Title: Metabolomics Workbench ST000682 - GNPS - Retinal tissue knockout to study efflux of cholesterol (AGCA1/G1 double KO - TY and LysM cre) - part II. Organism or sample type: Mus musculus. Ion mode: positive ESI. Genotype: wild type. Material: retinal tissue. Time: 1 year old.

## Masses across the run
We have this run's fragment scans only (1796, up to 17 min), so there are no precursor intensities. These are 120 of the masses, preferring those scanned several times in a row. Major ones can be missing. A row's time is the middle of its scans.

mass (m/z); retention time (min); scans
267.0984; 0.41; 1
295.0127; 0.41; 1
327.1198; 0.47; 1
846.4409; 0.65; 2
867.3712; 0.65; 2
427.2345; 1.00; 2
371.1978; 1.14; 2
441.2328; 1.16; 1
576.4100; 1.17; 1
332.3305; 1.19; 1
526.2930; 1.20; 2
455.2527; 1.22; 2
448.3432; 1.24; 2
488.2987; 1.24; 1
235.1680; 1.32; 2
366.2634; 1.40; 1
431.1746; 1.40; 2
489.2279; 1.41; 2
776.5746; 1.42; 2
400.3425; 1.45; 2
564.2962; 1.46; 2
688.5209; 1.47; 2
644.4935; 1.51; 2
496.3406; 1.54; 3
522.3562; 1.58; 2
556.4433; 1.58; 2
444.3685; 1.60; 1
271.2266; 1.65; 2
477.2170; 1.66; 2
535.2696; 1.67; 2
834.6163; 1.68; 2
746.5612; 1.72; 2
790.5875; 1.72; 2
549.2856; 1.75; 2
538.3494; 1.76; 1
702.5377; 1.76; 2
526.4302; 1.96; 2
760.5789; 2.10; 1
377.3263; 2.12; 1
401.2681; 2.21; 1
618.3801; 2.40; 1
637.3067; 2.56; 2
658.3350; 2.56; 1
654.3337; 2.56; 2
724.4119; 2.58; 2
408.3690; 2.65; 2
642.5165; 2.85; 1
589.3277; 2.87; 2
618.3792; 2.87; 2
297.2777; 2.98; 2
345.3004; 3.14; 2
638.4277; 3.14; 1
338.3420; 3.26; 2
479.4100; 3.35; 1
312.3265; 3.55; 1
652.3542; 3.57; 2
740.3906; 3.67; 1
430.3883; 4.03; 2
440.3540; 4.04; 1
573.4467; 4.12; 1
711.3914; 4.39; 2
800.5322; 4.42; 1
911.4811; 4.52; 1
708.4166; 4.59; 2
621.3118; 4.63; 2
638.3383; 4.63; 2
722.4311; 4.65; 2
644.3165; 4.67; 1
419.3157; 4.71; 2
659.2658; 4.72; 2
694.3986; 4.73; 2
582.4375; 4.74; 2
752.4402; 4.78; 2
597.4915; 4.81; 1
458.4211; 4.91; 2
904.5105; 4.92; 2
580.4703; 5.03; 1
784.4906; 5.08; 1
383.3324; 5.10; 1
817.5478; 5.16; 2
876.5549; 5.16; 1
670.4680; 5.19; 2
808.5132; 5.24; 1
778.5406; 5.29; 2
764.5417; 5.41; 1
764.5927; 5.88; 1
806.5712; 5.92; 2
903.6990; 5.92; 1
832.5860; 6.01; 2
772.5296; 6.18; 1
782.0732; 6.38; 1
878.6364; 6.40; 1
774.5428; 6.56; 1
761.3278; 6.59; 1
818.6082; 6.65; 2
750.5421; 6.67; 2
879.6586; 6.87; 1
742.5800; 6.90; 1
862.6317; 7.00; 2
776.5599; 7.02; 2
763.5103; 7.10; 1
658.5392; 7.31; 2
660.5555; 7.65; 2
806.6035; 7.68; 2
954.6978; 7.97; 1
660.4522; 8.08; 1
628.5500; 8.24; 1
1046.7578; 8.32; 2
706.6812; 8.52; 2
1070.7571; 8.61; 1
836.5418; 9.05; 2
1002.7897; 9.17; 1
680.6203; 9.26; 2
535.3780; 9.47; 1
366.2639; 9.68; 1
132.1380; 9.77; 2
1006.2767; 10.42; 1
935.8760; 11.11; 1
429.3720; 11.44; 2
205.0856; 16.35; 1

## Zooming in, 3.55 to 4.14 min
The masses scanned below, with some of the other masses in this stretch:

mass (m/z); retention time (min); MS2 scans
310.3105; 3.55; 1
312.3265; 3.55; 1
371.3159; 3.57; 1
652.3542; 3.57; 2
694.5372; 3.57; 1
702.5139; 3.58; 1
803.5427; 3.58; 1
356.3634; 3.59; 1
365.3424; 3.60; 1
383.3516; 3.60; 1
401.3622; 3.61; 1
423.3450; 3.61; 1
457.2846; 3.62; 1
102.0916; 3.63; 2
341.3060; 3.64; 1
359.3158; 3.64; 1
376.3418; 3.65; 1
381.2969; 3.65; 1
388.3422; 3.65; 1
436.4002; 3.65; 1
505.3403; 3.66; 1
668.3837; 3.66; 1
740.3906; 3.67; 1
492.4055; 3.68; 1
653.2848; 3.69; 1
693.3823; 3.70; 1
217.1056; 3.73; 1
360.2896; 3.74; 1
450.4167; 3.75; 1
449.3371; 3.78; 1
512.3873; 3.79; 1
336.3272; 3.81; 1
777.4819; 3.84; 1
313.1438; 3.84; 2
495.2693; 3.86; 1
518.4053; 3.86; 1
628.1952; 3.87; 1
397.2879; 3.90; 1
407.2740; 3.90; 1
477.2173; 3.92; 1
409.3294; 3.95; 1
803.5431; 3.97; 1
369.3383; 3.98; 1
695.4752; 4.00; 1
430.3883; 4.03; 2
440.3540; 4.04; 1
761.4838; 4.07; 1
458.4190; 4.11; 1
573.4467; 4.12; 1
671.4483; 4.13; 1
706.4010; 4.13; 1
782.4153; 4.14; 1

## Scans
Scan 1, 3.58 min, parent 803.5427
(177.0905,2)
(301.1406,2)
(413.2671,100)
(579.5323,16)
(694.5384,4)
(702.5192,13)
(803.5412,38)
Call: Best ion formula, uncertain: C48H76NaO8+. Likely class: Steroids and steroid derivatives.

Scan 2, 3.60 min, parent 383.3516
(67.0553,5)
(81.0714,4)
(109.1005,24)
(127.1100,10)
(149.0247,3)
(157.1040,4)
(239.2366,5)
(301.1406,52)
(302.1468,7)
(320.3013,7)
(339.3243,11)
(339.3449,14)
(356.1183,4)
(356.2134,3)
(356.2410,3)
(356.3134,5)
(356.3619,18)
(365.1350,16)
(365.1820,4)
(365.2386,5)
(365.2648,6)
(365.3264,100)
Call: Best ion formula, uncertain: C24H47O3+. A better scan would help confirm this.

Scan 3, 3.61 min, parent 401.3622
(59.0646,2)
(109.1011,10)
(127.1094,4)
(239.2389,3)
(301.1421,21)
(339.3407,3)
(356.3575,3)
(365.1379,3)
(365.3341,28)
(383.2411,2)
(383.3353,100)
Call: The ion is C24H49O4+. A better scan would help confirm this. Some main peaks are unassigned, so the spectrum may be mixed.

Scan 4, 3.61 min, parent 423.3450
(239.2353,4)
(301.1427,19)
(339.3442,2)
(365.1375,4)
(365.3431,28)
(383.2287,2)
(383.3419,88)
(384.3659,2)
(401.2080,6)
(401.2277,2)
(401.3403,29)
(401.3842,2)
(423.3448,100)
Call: Best ion formula, uncertain: C24H48NaO4+. Another ion of the same compound would help confirm this. Some main peaks are unassigned, so the spectrum may be mixed.

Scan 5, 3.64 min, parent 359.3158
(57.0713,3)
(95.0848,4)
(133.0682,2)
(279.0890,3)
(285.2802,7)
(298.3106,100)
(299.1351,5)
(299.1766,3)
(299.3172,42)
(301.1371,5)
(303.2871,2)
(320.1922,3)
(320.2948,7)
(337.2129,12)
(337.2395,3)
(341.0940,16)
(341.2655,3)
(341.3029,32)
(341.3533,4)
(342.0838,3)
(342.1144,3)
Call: Best ion formula, uncertain: C21H43O4+. A better scan would help confirm this.

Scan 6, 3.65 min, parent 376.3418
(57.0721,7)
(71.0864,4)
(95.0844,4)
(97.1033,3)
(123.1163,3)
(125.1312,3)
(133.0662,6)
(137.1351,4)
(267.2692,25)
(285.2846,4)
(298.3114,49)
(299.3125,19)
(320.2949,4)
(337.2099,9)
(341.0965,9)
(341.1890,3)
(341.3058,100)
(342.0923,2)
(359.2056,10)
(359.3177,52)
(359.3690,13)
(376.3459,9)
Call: The ion is C21H46NO4+. Likely class: Glycerolipids.
Fragment ions:
  m/z 267.2692 C18H35O+
  m/z 298.3114 C19H40NO+
  m/z 341.3058 C21H41O3+
  m/z 359.3177 C21H43O4+
  m/z 376.3459 C21H46NO4+ (precursor)

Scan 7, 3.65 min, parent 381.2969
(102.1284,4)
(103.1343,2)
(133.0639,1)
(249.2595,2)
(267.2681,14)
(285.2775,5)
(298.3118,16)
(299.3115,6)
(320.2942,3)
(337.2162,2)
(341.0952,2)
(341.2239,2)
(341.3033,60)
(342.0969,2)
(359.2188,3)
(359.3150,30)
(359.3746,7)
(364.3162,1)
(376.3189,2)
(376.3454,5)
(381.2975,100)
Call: Best ion formula, uncertain: C21H42NaO4+. Another ion of the same compound would help confirm this.

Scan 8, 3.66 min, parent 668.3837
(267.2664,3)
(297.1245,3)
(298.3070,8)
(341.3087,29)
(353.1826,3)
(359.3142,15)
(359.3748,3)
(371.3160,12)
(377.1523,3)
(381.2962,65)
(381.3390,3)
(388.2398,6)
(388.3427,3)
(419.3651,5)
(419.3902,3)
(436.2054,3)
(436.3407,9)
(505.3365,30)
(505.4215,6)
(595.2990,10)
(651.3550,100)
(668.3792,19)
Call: Neutral losses: NH3 to 651.3550. Formula: undetermined. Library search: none.

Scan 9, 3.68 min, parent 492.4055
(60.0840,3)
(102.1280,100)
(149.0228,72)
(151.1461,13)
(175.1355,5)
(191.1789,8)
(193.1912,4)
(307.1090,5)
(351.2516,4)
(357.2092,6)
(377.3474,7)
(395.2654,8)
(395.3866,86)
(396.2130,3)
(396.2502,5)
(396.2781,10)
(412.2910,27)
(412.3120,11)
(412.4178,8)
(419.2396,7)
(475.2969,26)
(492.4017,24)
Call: Best ion formula, uncertain: C30H54NO4+.
Fragment ions:
  m/z 149.0228 C8H5O3+
  m/z 191.1789 C14H23+
  m/z 395.3866 C26H51O2+
  m/z 492.4017 C30H54NO4+ (precursor)

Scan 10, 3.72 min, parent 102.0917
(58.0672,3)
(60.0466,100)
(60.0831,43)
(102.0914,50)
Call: Best ion formula, uncertain: C5H12NO+.

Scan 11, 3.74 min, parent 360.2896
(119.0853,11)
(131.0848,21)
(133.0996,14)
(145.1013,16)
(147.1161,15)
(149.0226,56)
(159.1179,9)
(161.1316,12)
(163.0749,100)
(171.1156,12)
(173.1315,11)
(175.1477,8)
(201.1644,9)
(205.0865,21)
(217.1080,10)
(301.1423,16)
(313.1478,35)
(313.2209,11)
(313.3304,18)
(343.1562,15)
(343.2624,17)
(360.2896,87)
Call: Best ion formula, uncertain: C23H38NO2+.

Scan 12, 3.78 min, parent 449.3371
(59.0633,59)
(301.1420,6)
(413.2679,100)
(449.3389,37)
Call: Best ion formula, uncertain: C29H46NaO2+. May be an in-source fragment. Some main peaks are unassigned, so the spectrum may be mixed.

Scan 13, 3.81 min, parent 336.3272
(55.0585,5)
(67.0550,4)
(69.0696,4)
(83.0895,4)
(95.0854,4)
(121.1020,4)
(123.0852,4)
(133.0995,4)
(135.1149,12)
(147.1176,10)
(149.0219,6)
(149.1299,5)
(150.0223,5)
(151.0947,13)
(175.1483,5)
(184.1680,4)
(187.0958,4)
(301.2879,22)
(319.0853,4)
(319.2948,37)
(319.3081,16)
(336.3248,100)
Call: The ion is C22H42NO+. A better scan would help confirm this.

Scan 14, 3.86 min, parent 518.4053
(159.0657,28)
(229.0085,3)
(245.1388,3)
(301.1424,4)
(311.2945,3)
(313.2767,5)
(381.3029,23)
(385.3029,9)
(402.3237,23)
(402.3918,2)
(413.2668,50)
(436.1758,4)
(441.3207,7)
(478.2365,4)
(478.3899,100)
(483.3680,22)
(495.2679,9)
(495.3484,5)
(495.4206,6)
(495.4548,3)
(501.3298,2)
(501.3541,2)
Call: Best ion formula, uncertain: C28H56NO7+.

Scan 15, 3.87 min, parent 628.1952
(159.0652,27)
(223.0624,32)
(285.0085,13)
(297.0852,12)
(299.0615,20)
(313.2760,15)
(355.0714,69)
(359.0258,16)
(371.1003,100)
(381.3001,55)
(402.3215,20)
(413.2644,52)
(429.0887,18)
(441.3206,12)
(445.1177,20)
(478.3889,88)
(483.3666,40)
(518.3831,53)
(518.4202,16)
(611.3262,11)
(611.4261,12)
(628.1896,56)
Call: Reads as siloxane background ion. A better scan would help confirm this.

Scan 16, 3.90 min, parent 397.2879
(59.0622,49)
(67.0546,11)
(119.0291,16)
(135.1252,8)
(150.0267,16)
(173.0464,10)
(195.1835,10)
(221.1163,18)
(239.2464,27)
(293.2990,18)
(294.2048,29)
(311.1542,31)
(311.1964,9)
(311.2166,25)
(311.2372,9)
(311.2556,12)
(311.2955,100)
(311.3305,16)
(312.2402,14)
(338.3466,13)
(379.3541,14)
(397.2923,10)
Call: Small ions: 67.0546 C5H7+. Formula: undetermined. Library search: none.

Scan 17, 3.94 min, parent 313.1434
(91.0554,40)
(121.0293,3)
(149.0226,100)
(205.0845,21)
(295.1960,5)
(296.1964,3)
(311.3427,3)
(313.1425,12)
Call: Tentatively Benzyl butyl phthalate, CCCCOC(=O)c1ccccc1C(=O)OCc1ccccc1 or a related isomer (C19H20O4, [M+H]+). A better scan would help confirm this.
Fragment ions:
  m/z 149.0226 C8H5O3+
  m/z 313.1425 C19H21O4+ (precursor)

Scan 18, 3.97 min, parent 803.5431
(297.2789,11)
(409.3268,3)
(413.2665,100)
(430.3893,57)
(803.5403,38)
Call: Best ion formula, uncertain: C48H76NaO8+. Likely class: Steroids and steroid derivatives.
Fragment ions:
  m/z 297.2789 C19H37O2+
  m/z 413.2665 C24H38NaO4+
  m/z 803.5403 C48H76NaO8+ (precursor)

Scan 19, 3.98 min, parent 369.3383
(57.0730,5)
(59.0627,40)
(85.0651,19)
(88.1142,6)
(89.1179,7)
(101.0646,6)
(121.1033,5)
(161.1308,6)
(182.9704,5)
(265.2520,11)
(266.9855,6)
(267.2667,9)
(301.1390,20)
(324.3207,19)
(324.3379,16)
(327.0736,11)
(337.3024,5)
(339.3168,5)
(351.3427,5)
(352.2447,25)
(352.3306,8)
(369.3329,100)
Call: Small ions: 85.0651 C5H9O+. Formula: undetermined. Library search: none.

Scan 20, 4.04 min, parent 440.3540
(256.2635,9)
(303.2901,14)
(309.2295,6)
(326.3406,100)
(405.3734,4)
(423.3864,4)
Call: Ranked ion formulas (unconfirmed): C29H46NO2+ 0.51. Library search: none.

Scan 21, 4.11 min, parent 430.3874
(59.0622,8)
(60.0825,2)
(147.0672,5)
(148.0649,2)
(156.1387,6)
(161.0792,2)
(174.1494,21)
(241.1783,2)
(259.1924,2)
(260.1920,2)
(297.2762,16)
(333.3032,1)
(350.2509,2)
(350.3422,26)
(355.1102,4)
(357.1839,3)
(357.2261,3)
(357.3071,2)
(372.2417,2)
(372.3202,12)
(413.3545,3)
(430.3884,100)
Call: Best ion formula, uncertain: C25H52NO4+. A better scan would help confirm this.
Fragment ions:
  m/z 156.1387 C9H18NO+
  m/z 174.1494 C9H20NO2+
  m/z 350.3422 C23H44NO+
  m/z 430.3884 C25H52NO4+ (precursor)

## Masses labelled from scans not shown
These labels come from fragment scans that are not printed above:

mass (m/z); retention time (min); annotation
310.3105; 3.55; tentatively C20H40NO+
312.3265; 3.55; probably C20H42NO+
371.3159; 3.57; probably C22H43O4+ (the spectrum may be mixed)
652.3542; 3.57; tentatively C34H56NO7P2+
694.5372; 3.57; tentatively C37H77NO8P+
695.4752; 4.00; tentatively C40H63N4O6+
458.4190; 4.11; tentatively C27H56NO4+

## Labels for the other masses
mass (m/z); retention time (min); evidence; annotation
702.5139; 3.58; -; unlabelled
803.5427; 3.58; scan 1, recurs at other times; tentatively C48H76NaO8+ (perhaps background, or a peak's tail)
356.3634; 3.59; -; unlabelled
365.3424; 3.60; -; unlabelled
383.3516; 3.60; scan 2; tentatively C24H47O3+
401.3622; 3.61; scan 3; probably C24H49O4+ (the spectrum may be mixed)
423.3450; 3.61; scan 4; tentatively C24H48NaO4+ (the spectrum may be mixed)
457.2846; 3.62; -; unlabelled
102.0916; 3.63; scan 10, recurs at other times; tentatively C5H12NO+ (perhaps background, or a peak's tail)
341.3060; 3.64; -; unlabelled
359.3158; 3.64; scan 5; tentatively C21H43O4+
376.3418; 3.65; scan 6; C21H46NO4+
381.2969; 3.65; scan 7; tentatively C21H42NaO4+
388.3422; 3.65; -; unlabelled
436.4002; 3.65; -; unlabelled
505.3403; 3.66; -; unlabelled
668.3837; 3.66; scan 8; unlabelled
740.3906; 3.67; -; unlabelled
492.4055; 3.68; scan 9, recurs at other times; tentatively C30H54NO4+ (perhaps background, or a peak's tail)
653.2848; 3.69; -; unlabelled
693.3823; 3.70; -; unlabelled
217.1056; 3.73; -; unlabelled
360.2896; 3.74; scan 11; tentatively C23H38NO2+
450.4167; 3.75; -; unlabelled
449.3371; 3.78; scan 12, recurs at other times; tentatively C29H46NaO2+ (the spectrum may be mixed) (perhaps background, or a peak's tail)
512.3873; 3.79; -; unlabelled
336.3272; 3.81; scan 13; probably C22H42NO+
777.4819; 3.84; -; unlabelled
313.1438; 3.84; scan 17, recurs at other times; tentatively Benzyl butyl phthalate or an isomer, C19H20O4 [M+H]+, usually a lab contaminant (perhaps background, or a peak's tail)
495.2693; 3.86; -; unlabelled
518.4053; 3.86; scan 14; tentatively C28H56NO7+
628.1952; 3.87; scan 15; probably a siloxane background ion
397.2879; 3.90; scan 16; unlabelled
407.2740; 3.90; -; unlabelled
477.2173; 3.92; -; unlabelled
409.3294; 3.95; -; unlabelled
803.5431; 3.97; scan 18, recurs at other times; tentatively C48H76NaO8+ (perhaps background, or a peak's tail)
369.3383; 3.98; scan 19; unlabelled
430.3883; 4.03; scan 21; tentatively C25H52NO4+
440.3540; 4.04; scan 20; unlabelled
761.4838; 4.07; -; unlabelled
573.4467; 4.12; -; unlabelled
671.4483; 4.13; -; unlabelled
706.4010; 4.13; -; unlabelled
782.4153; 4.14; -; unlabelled